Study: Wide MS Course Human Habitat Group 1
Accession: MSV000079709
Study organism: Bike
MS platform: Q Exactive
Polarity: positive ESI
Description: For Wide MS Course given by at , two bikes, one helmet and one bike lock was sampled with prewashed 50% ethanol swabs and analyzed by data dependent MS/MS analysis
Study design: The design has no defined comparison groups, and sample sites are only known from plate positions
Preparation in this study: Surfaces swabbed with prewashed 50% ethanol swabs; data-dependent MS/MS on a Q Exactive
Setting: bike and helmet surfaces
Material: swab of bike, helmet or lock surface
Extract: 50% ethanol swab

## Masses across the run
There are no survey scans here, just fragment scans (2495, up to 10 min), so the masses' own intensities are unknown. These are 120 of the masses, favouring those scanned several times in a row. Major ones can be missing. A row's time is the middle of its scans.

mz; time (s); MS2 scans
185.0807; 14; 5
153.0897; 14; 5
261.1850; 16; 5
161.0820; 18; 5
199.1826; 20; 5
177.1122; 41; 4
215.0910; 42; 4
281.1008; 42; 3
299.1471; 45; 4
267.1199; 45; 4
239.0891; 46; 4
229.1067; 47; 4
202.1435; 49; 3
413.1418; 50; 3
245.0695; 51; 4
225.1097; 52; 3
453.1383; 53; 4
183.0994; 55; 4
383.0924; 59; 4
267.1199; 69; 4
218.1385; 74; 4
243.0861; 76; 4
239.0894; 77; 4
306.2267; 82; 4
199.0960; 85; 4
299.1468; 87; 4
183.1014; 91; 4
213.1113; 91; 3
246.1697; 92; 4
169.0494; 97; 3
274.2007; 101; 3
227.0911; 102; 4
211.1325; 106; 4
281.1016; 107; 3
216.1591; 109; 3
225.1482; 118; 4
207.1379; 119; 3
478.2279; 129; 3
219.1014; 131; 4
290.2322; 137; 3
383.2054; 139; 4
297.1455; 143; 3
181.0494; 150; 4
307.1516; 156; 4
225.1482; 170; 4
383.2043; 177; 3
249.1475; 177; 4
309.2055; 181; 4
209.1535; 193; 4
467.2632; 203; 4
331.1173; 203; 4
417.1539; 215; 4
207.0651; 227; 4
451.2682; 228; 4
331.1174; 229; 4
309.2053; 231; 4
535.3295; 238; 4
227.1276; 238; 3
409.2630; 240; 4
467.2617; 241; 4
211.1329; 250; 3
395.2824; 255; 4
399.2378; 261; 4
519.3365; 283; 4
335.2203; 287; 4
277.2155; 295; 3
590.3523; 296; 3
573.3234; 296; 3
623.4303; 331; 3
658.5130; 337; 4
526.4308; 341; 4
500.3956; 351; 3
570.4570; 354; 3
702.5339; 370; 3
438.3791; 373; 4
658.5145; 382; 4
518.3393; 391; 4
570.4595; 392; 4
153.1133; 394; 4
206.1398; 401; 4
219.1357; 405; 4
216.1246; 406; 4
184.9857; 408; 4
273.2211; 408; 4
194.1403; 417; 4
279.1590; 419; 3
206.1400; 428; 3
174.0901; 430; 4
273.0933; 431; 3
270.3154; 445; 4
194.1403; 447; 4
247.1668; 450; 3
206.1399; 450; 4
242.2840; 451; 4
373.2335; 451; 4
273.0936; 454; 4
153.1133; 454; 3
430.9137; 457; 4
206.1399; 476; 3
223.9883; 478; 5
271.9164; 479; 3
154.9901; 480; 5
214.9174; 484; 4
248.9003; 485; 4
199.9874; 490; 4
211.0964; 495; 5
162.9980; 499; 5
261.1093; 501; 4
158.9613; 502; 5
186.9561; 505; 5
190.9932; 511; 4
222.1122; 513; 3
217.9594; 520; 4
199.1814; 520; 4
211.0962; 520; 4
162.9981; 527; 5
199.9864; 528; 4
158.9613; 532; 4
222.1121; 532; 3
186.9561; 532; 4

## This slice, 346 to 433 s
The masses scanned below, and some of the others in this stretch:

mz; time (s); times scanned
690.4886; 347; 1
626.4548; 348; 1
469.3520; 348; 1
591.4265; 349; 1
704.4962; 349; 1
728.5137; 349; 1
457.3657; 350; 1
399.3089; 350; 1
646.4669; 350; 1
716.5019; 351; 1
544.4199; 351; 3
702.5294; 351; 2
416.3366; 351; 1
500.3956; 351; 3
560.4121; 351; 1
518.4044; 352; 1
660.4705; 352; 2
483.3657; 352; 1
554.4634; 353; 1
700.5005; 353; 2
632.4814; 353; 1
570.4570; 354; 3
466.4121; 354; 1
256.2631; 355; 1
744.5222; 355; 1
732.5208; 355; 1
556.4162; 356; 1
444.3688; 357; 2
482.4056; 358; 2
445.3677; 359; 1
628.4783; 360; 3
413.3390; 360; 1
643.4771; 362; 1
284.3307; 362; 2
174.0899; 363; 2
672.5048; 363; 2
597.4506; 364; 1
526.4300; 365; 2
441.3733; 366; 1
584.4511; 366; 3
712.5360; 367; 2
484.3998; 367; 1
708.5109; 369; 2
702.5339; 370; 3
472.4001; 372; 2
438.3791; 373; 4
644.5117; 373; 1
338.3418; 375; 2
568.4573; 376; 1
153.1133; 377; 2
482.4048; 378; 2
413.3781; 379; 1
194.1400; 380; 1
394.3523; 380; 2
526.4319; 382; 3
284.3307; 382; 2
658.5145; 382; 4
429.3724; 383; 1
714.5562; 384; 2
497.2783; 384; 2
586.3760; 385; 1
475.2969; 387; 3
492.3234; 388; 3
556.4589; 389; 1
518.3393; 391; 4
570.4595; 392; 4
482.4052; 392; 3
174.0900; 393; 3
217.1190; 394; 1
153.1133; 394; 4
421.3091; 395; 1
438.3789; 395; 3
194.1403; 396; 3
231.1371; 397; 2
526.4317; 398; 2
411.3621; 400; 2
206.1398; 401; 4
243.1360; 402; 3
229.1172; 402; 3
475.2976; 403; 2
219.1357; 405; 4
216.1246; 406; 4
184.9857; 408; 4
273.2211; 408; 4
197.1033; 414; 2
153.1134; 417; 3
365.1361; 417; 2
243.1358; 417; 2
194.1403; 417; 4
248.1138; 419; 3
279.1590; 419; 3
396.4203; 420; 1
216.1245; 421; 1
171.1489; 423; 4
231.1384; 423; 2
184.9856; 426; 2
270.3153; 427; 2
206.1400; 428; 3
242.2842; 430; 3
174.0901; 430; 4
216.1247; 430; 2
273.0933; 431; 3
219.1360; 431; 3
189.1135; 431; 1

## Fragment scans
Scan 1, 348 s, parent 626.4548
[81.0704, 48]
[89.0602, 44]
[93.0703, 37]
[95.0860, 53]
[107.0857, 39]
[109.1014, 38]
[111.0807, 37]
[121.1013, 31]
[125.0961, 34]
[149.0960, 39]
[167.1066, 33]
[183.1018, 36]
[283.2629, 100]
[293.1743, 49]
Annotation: By mass alone: 111.0807 C7H11O+, 109.1014 C8H13+, 107.0857 C8H11+, 95.0860 C7H11+, 93.0703 C7H9+, 89.0602 C4H9O2+, 81.0704 C6H9+.

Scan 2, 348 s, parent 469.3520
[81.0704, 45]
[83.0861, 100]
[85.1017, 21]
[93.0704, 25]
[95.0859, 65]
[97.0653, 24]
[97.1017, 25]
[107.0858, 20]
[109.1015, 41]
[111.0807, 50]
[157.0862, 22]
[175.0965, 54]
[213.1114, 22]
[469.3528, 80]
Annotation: Ion formula probably C27H49O6+. (p = 0.88).
Peaks:
- 469.3528: C27H49O6+ (precursor)
- 213.1114: C11H17O4+
- 175.0965: C8H15O4+
- 157.0862: C8H13O3+
- 111.0807: C7H11O+
- 109.1015: C8H13+
- 107.0858: C8H11+
- 97.1017: C7H13+
- 97.0653: C6H9O+
- 95.0859: C7H11+
- 93.0704: C7H9+
- 85.1017: C6H13+
- 83.0861: C6H11+
- 81.0704: C6H9+

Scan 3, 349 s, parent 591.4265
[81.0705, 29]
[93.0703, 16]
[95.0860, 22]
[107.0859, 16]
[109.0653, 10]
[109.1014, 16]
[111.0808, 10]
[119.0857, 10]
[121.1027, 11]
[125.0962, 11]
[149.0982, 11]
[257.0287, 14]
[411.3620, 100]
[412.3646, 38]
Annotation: Likely formula C35H58O7 ([M+H]+, ion C35H59O7+). (p = 0.74).
Peaks:
- 411.3620: C29H47O+
- 119.0857: C9H11+
- 111.0808: C7H11O+
- 109.1014: C8H13+
- 109.0653: C7H9O+
- 107.0859: C8H11+
- 95.0860: C7H11+
- 93.0703: C7H9+
- 81.0705: C6H9+
Structure candidates for C35H58O7 [M+H]+, most likely first:
- 26% CCC(CCC(C)C1CCC2C3C(=O)C=C4CC(OC5OC(CO)C(O)C(O)C5O)CCC4(C)C3CCC12C)C(C)C
- 74% something else

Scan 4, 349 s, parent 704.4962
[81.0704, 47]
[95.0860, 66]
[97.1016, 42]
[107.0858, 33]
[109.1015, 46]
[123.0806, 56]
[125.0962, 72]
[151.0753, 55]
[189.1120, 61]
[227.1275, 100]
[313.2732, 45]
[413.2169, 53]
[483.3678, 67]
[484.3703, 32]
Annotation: By mass alone: 109.1015 C8H13+, 107.0858 C8H11+, 97.1016 C7H13+, 95.0860 C7H11+, 81.0704 C6H9+.

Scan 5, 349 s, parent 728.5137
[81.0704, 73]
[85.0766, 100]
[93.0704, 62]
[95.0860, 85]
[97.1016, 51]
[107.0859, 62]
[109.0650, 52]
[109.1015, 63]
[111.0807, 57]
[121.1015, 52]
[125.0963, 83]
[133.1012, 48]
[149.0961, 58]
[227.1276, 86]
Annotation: Ion formula probably C36H74NO13+. This spectrum alone may not be enough to confirm it. (p = 0.59).
Peaks:
- 227.1276: C12H19O4+
- 111.0807: C7H11O+
- 109.1015: C8H13+
- 109.0650: C7H9O+
- 107.0859: C8H11+
- 97.1016: C7H13+
- 95.0860: C7H11+
- 93.0704: C7H9+
- 81.0704: C6H9+

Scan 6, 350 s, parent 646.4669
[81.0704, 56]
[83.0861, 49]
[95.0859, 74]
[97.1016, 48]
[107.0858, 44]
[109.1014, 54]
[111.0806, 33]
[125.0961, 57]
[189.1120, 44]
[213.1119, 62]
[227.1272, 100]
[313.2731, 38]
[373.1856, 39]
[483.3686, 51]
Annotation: Candidate ion formulas, none certain: C38H64NO7+, score 0.86. If C38H64NO7+: fragments: 483.3686 C28H51O6+, 313.2731 C19H37O3+, 227.1272 C12H19O4+, 213.1119 C11H17O4+, 189.1120 C9H17O4+, 111.0806 C7H11O+, 109.1014 C8H13+, 107.0858 C8H11+, 97.1016 C7H13+, 95.0859 C7H11+, 83.0861 C6H11+, 81.0704 C6H9+.

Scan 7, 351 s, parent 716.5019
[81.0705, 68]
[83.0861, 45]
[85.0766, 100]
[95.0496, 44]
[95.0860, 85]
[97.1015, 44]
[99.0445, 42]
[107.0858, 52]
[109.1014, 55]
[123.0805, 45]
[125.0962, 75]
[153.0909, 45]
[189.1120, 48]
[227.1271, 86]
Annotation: By mass alone: 109.1014 C8H13+, 107.0858 C8H11+, 99.0445 C5H7O2+, 97.1015 C7H13+, 95.0860 C7H11+, 95.0496 C6H7O+, 85.0766 C4H9N2+, 83.0861 C6H11+, 81.0705 C6H9+.

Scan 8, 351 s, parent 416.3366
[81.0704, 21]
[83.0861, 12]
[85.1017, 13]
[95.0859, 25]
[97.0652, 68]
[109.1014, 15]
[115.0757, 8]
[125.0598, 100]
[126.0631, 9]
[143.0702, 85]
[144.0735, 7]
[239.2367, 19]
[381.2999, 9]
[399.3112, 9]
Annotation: The ion is C23H46NO5+. (p = 1.00).
Peaks:
- 399.3112: C23H43O5+
- 381.2999: C23H41O4+
- 239.2367: C16H31O+
- 143.0702: C7H11O3+
- 125.0598: C7H9O2+
- 115.0757: C6H11O2+
- 109.1014: C8H13+
- 97.0652: C6H9O+
- 95.0859: C7H11+
- 85.1017: C6H13+
- 83.0861: C6H11+
- 81.0704: C6H9+

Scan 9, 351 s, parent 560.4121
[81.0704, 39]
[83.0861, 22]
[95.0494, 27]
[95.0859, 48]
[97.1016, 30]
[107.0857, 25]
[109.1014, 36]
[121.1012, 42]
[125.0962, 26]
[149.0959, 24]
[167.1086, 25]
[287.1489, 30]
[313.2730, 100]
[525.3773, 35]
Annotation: Likely formula C30H54O8 ([M+NH4]+, ion C30H58NO8+). (p = 0.97).
Peaks:
- 525.3773: C30H53O7+
- 313.2730: C19H37O3+
- 287.1489: C14H23O6+
- 109.1014: C8H13+
- 107.0857: C8H11+
- 97.1016: C7H13+
- 95.0859: C7H11+
- 95.0494: C6H7O+
- 83.0861: C6H11+
- 81.0704: C6H9+

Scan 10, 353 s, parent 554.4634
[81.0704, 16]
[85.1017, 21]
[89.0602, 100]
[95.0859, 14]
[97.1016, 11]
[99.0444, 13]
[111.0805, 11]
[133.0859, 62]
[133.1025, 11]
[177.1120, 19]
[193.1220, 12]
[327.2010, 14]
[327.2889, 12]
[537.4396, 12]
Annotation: Likely formula C29H60O8 ([M+NH4]+, ion C29H64NO8+). (p = 0.91).
Peaks:
- 327.2010: C14H31O8+
- 193.1220: C12H17O2+
- 111.0805: C7H11O+
- 99.0444: C5H7O2+
- 97.1016: C7H13+
- 95.0859: C7H11+
- 85.1017: C6H13+
- 81.0704: C6H9+
Structure candidates for C29H60O8 [M+NH4]+, most likely first:
- 41% CCCCCCCCCCCCCCCOCCOCCOCCOCCOCCOCCOCCO
- 4% CC(C)CCCC(C)CCCC(C)CCOCCOCCOCCOCCOCCOCCOCCO
- 55% something else

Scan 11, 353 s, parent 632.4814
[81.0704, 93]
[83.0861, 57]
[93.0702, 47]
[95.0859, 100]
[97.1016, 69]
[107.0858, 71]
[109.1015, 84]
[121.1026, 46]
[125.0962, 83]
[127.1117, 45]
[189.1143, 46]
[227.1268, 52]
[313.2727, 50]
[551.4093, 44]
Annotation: By mass alone: 127.1117 C8H15O+, 109.1015 C8H13+, 107.0858 C8H11+, 97.1016 C7H13+, 95.0859 C7H11+, 93.0702 C7H9+, 83.0861 C6H11+, 81.0704 C6H9+.

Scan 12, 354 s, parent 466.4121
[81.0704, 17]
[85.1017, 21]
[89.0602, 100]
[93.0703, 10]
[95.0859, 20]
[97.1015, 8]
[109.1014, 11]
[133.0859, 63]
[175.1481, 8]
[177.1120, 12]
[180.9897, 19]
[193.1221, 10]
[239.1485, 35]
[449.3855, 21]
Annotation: Likely formula C25H52O6 ([M+NH4]+, ion C25H56NO6+). (p = 0.91).
Peaks:
- 239.1485: C10H23O6+
- 193.1221: C12H17O2+
- 175.1481: C13H19+
- 109.1014: C8H13+
- 97.1015: C7H13+
- 95.0859: C7H11+
- 93.0703: C7H9+
- 85.1017: C6H13+
- 81.0704: C6H9+
Structure candidates for C25H52O6 [M+NH4]+, most likely first:
- 53% CCCCCCCCCCCCCCCOCCOCCOCCOCCOCCO
- 47% something else

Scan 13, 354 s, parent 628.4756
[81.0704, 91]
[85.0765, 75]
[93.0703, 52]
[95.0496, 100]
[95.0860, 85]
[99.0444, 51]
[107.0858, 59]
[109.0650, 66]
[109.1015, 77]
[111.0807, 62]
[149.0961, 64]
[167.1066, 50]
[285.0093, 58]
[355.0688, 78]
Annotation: Likely formula C35H62O8 ([M+NH4]+, ion C35H66NO8+). (p = 0.93).
Peaks:
- 167.1066: C10H15O2+
- 111.0807: C7H11O+
- 109.1015: C8H13+
- 109.0650: C7H9O+
- 107.0858: C8H11+
- 99.0444: C5H7O2+
- 95.0860: C7H11+
- 95.0496: C6H7O+
- 93.0703: C7H9+
- 81.0704: C6H9+

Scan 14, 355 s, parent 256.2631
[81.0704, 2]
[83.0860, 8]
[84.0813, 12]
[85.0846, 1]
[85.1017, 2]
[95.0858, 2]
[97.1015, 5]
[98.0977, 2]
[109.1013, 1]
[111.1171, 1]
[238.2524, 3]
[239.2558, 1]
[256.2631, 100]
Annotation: Likely formula C16H33NO ([M+H]+, ion C16H34NO+). (p = 0.94).
Peaks:
- 256.2631: C16H34NO+ (precursor)
- 238.2524: C16H32N+
- 111.1171: C8H15+
- 109.1013: C8H13+
- 97.1015: C7H13+
- 95.0858: C7H11+
- 85.1017: C6H13+
- 84.0813: C5H10N+
- 83.0860: C6H11+
- 81.0704: C6H9+

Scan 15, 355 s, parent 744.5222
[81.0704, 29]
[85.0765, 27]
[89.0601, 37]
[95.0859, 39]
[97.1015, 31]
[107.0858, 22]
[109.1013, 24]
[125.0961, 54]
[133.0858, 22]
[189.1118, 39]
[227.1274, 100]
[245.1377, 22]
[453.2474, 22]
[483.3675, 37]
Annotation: Candidate ion formulas, none certain: C40H74NO11+, score 0.15. By mass alone: 109.1013 C8H13+, 107.0858 C8H11+, 97.1015 C7H13+, 95.0859 C7H11+, 89.0601 C4H9O2+, 85.0765 C4H9N2+, 81.0704 C6H9+.

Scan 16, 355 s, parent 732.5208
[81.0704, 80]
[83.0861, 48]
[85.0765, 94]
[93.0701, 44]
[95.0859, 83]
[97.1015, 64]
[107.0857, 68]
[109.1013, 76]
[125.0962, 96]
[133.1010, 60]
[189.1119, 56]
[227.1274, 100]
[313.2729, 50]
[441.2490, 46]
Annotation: By mass alone: 109.1013 C8H13+, 107.0857 C8H11+, 97.1015 C7H13+, 95.0859 C7H11+, 93.0701 C7H9+, 85.0765 C4H9N2+, 83.0861 C6H11+, 81.0704 C6H9+.

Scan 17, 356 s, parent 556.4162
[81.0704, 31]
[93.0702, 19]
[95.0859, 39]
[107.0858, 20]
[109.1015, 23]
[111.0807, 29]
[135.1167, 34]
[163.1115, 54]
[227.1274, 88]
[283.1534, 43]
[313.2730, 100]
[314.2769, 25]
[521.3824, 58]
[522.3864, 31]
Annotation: By mass alone: 163.1115 C11H15O+, 135.1167 C10H15+, 111.0807 C7H11O+, 109.1015 C8H13+, 107.0858 C8H11+, 95.0859 C7H11+, 93.0702 C7H9+, 81.0704 C6H9+.

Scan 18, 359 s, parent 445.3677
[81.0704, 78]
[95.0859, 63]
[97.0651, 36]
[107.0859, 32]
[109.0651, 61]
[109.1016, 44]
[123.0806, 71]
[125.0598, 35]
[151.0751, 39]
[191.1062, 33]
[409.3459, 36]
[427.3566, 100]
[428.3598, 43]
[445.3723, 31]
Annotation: The ion is C29H49O3+. (p = 0.94).
Peaks:
- 445.3723: C29H49O3+ (precursor)
- 427.3566: C29H47O2+
- 409.3459: C29H45O+
- 191.1062: C12H15O2+
- 151.0751: C9H11O2+
- 125.0598: C7H9O2+
- 109.1016: C8H13+
- 109.0651: C7H9O+
- 107.0859: C8H11+
- 97.0651: C6H9O+
- 95.0859: C7H11+
- 81.0704: C6H9+

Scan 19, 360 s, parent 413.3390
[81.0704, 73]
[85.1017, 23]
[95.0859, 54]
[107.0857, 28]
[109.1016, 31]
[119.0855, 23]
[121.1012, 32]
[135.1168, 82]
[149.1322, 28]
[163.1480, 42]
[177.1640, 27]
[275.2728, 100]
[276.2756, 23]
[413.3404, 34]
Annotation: The ion is C28H45O2+. (p = 0.96).
Peaks:
- 413.3404: C28H45O2+ (precursor)
- 275.2728: C20H35+
- 177.1640: C13H21+
- 163.1480: C12H19+
- 149.1322: C11H17+
- 135.1168: C10H15+
- 119.0855: C9H11+
- 109.1016: C8H13+
- 107.0857: C8H11+
- 95.0859: C7H11+
- 85.1017: C6H13+
- 81.0704: C6H9+

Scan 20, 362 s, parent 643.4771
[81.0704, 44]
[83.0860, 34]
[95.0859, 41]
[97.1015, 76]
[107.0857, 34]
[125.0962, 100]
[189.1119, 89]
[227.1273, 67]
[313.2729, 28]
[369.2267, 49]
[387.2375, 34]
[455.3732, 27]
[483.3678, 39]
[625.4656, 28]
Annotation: Likely formula C36H66O9 ([M+H]+, ion C36H67O9+). (p = 0.96).
Peaks:
- 625.4656: C36H65O8+
- 483.3678: C28H51O6+
- 455.3732: C27H51O5+
- 387.2375: C20H35O7+
- 369.2267: C20H33O6+
- 313.2729: C19H37O3+
- 227.1273: C12H19O4+
- 189.1119: C9H17O4+
- 107.0857: C8H11+
- 97.1015: C7H13+
- 95.0859: C7H11+
- 83.0860: C6H11+
- 81.0704: C6H9+

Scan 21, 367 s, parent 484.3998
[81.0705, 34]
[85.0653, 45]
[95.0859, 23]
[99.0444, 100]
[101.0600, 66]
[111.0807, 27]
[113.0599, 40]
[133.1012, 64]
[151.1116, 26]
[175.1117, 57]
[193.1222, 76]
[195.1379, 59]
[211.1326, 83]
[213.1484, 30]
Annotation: Likely formula C28H50O5 ([M+NH4]+, ion C28H54NO5+). (p = 0.92).
Peaks:
- 213.1484: C12H21O3+
- 211.1326: C12H19O3+
- 195.1379: C12H19O2+
- 193.1222: C12H17O2+
- 175.1117: C12H15O+
- 151.1116: C10H15O+
- 113.0599: C6H9O2+
- 111.0807: C7H11O+
- 101.0600: C5H9O2+
- 99.0444: C5H7O2+
- 95.0859: C7H11+
- 85.0653: C5H9O+
- 81.0705: C6H9+

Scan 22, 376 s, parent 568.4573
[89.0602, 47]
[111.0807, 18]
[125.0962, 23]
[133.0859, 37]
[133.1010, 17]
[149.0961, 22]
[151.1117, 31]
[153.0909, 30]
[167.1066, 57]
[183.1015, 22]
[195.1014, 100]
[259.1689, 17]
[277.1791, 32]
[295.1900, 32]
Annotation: Likely formula C33H58O6 ([M+NH4]+, ion C33H62NO6+). (p = 0.95).
Peaks:
- 295.1900: C17H27O4+
- 277.1791: C17H25O3+
- 259.1689: C17H23O2+
- 195.1014: C11H15O3+
- 183.1015: C10H15O3+
- 167.1066: C10H15O2+
- 151.1117: C10H15O+
- 111.0807: C7H11O+

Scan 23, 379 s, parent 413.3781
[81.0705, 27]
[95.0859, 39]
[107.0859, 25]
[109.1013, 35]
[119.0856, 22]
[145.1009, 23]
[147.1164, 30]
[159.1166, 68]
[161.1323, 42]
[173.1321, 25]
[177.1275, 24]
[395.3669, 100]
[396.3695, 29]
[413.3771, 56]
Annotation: The ion is C29H49O+. (p = 1.00).
Peaks:
- 413.3771: C29H49O+ (precursor)
- 395.3669: C29H47+
- 177.1275: C12H17O+
- 173.1321: C13H17+
- 161.1323: C12H17+
- 159.1166: C12H15+
- 147.1164: C11H15+
- 145.1009: C11H13+
- 119.0856: C9H11+
- 109.1013: C8H13+
- 107.0859: C8H11+
- 95.0859: C7H11+
- 81.0705: C6H9+

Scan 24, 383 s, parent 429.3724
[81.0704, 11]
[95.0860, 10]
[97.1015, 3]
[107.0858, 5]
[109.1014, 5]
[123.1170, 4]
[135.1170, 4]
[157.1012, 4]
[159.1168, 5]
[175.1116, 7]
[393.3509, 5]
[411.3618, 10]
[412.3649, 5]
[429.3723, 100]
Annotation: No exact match. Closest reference: cholestan-6-oxo-3,5-diol (LMST01010126), CC(C)CCCC(C)C1CCC2C3CC(=O)C4(O)CC(O)CCC4(C)C3CCC12C ([M+H-H2O]+ 401.3414), shifted by +28.0313 (+C2H4). That gives C29H49O2+. Treat the relationship as a lead only.
Peaks:
- 429.3723: C29H49O2+ (precursor)
- 411.3618: C29H47O+
- 393.3509: C29H45+
- 175.1116: C12H15O+
- 159.1168: C12H15+
- 157.1012: C12H13+
- 135.1170: C10H15+
- 123.1170: C9H15+
- 109.1014: C8H13+
- 107.0858: C8H11+
- 97.1015: C7H13+
- 95.0860: C7H11+
- 81.0704: C6H9+

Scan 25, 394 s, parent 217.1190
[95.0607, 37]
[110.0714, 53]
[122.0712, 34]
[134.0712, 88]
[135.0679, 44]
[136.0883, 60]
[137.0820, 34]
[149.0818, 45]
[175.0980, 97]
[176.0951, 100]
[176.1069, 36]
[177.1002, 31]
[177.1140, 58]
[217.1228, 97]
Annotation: By mass alone: 149.0818 C7H9N4+, 137.0820 C6H9N4+, 134.0712 C7H8N3+, 122.0712 C6H8N3+, 110.0714 C5H8N3+, 95.0607 C5H7N2+.

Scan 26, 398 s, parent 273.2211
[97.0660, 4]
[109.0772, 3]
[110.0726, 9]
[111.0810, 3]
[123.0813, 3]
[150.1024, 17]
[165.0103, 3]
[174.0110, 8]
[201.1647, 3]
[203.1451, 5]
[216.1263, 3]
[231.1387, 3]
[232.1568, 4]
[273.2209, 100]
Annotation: Ion formula probably C19H29O+. A better scan would help confirm this.

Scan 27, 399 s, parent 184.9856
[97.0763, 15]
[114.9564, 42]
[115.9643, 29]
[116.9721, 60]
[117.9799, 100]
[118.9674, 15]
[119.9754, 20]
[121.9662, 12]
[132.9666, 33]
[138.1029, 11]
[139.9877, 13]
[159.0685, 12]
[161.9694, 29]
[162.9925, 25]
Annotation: Likely inorganic or metal-containing ion. (p = 0.80)

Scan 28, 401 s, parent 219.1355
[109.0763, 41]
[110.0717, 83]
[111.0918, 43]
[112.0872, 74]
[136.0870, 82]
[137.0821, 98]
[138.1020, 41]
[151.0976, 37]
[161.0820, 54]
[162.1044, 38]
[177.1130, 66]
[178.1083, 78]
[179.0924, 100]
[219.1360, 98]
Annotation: The ion is C10H15N6+. (p = 0.97).
Peaks:
- 219.1360: C10H15N6+ (precursor)
- 178.1083: C8H12N5+
- 161.0820: C8H9N4+
- 151.0976: C7H11N4+
- 138.1020: C7H12N3+
- 137.0821: C6H9N4+
- 136.0870: C7H10N3+
- 112.0872: C5H10N3+
- 111.0918: C6H11N2+
- 110.0717: C5H8N3+
- 109.0763: C6H9N2+

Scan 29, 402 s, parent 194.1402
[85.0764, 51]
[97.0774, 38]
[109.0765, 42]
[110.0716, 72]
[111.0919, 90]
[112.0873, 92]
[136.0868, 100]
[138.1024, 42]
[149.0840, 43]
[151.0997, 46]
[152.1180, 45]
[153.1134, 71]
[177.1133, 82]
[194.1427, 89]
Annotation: Candidate ion formulas, none certain: C9H16N5+, score 0.86. If right, neutral C9H15N5, [M+H]+. If C9H16N5+: assigned ions: 153.1134 C7H13N4+, 152.1180 C8H14N3+, 138.1024 C7H12N3+, 136.0868 C7H10N3+, 112.0873 C5H10N3+, 111.0919 C6H11N2+, 110.0716 C5H8N3+, 109.0765 C6H9N2+, 85.0764 C4H9N2+. Mass differences fit NH3 to 177.1133.

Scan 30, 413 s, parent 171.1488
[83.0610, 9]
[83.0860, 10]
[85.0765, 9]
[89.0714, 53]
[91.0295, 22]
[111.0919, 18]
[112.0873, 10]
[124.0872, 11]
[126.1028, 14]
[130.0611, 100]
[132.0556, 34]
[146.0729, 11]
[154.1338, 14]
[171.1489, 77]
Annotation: Ion formula probably C9H19N2O+. This spectrum alone may not be enough to confirm it.

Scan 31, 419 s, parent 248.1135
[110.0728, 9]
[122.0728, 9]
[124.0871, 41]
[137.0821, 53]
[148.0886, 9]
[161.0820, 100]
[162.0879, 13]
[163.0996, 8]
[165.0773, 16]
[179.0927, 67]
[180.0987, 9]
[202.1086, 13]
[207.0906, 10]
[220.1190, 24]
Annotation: Candidate ion formulas, none certain: C11H14N5O2+, score 0.54. If right, neutral C11H13N5O2, [M+H]+. If C11H14N5O2+: assigned product ions: 220.1190 C10H14N5O+, 202.1086 C10H12N5+, 179.0927 C8H11N4O+, 165.0773 C7H9N4O+, 161.0820 C8H9N4+, 137.0821 C6H9N4+, 124.0871 C6H10N3+. Mass differences fit CO to 220.1190, CH2O2 to 202.1086.

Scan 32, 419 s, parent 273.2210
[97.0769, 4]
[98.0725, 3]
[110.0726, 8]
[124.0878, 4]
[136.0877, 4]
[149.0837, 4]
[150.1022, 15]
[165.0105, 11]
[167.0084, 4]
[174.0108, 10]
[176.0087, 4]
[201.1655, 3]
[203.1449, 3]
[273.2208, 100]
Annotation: Ion formula probably C19H29O+. A better scan would help confirm this.

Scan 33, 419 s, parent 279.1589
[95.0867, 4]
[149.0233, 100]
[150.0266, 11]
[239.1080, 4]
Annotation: Likely formula C16H22O4 ([M+H]+, ion C16H23O4+). (p = 0.93). Likely class: Benzene and substituted derivatives. A better scan would help confirm this.
Peaks:
- 149.0233: C8H5O3+
Structure candidates for C16H22O4 [M+H]+, most likely first:
- 6% Dibutyl phthalate, CCCCOC(=O)c1ccccc1C(=O)OCCCC
- 5% Diisobutyl phthalate, CC(C)COC(=O)c1ccccc1C(=O)OCC(C)C
- 89% something else

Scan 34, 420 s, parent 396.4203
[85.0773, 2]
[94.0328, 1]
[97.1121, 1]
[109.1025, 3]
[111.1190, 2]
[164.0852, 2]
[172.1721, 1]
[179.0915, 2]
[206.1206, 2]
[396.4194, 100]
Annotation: Ion formula probably C26H54NO+. A better scan would help confirm this.

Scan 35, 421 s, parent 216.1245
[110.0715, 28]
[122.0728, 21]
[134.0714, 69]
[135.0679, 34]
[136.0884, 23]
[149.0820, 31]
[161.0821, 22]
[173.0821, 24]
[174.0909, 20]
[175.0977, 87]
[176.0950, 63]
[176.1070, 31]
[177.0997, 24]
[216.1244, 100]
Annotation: Ion formula probably C11H14N5+. This spectrum alone may not be enough to confirm it.

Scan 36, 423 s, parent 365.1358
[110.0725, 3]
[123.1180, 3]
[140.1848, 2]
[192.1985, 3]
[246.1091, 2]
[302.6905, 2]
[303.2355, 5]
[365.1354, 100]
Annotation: The ion is C20H22NaO5+. Another ion of the same compound would help confirm this.

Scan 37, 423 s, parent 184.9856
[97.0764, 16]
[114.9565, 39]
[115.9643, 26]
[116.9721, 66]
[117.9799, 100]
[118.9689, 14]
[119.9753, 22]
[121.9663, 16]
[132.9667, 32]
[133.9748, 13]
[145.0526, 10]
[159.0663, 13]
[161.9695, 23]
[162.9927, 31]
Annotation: Likely inorganic or metal-containing ion. (p = 0.80)

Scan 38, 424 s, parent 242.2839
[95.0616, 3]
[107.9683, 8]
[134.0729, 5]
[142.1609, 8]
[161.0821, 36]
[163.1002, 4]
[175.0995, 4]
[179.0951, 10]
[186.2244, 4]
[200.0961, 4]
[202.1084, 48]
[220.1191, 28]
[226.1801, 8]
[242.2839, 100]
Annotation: Ion formula probably C16H36N+. Some main peaks are unassigned, so the spectrum may be mixed.

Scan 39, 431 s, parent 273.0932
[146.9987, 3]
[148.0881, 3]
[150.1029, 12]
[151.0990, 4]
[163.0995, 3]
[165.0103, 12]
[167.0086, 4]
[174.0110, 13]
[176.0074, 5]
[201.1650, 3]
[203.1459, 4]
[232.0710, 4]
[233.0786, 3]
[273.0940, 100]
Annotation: Unassigned.

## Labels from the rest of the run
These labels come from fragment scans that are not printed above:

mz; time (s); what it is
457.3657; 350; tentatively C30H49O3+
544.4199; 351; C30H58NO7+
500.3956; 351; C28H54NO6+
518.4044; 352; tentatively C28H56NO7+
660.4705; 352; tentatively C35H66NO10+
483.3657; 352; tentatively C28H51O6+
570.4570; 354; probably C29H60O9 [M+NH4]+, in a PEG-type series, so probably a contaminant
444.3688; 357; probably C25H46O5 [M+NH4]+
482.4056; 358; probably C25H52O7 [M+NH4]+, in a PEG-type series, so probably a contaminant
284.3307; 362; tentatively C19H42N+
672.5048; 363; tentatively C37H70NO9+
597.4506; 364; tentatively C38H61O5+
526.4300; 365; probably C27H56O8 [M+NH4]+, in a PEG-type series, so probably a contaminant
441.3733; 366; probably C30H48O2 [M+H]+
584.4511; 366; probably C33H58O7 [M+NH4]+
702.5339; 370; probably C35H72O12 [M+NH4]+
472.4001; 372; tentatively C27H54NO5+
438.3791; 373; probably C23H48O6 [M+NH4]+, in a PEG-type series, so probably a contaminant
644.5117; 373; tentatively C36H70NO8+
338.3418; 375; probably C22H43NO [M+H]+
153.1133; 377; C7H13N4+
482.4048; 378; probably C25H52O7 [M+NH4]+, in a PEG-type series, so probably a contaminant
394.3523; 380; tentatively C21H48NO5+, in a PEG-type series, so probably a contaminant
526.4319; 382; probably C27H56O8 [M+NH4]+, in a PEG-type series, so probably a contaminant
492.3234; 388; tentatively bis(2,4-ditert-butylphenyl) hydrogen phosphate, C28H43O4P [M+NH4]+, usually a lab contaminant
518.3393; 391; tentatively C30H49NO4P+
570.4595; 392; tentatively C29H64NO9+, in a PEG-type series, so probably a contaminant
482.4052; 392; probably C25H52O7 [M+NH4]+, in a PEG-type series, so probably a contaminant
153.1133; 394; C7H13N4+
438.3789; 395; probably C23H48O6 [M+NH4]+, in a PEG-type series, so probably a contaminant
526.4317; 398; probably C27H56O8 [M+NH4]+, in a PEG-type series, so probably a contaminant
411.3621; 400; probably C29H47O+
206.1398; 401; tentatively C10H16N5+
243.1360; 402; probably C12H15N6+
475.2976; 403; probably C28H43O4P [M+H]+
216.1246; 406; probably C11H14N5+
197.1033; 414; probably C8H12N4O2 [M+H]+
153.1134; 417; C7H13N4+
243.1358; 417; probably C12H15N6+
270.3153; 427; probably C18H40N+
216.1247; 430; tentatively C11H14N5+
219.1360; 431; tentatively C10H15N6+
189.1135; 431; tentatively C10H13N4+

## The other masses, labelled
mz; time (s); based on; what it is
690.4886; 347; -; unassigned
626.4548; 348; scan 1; unassigned
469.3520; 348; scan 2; tentatively C27H49O6+
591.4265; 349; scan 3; probably C35H58O7 [M+H]+
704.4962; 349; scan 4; unassigned
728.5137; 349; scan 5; tentatively C36H74NO13+
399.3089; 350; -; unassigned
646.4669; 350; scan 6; unassigned
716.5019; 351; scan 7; unassigned
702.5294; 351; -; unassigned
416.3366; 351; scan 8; C23H46NO5+
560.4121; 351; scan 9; probably C30H54O8 [M+NH4]+
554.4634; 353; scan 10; probably C29H60O8 [M+NH4]+
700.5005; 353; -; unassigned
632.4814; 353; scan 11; unassigned
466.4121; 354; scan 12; probably C25H52O6 [M+NH4]+
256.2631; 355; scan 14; probably C16H33NO [M+H]+
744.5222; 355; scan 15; unassigned
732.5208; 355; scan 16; unassigned
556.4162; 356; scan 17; unassigned
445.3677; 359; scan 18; C29H49O3+
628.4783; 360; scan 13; probably C35H62O8 [M+NH4]+
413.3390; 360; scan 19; C28H45O2+
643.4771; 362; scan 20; probably C36H66O9 [M+H]+
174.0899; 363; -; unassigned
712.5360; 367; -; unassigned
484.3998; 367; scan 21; probably C28H50O5 [M+NH4]+
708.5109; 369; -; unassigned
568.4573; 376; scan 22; probably C33H58O6 [M+NH4]+
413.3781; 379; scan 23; C29H49O+
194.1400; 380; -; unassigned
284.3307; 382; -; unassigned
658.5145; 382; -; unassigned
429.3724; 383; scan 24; C29H49O2+
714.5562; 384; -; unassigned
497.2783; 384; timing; probably [M+Na]+ of the molecule that gives 492.3234 (C28H43O4P), usually a lab contaminant
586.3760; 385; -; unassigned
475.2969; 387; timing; probably [M+H]+ of the molecule that gives 492.3234 (C28H43O4P), usually a lab contaminant
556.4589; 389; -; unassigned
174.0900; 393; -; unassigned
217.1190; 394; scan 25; unassigned
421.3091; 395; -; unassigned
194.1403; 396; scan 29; unassigned
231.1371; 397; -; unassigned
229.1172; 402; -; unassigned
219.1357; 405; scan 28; C10H15N6+
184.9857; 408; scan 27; probably an inorganic or metal-containing ion
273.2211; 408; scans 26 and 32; tentatively C19H29O+
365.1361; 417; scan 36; probably C20H22NaO5+
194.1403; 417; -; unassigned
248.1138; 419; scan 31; unassigned
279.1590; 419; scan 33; probably C16H22O4 [M+H]+
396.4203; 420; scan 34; tentatively C26H54NO+
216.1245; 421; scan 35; tentatively C11H14N5+
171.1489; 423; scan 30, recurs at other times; tentatively C9H19N2O+ (perhaps background, or a peak's tail)
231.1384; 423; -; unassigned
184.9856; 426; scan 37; probably an inorganic or metal-containing ion
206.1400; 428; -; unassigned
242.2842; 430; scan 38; tentatively C16H36N+ (the spectrum may be mixed)
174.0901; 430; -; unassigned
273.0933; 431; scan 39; unassigned

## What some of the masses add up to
- At 388 s, 3 masses probably come from one molecule, tentatively bis(2,4-ditert-butylphenyl) hydrogen phosphate (C28H43O4P), usually a lab contaminant: 492.3234 [M+NH4]+, 475.2969 [M+H]+ and 497.2783 [M+Na]+.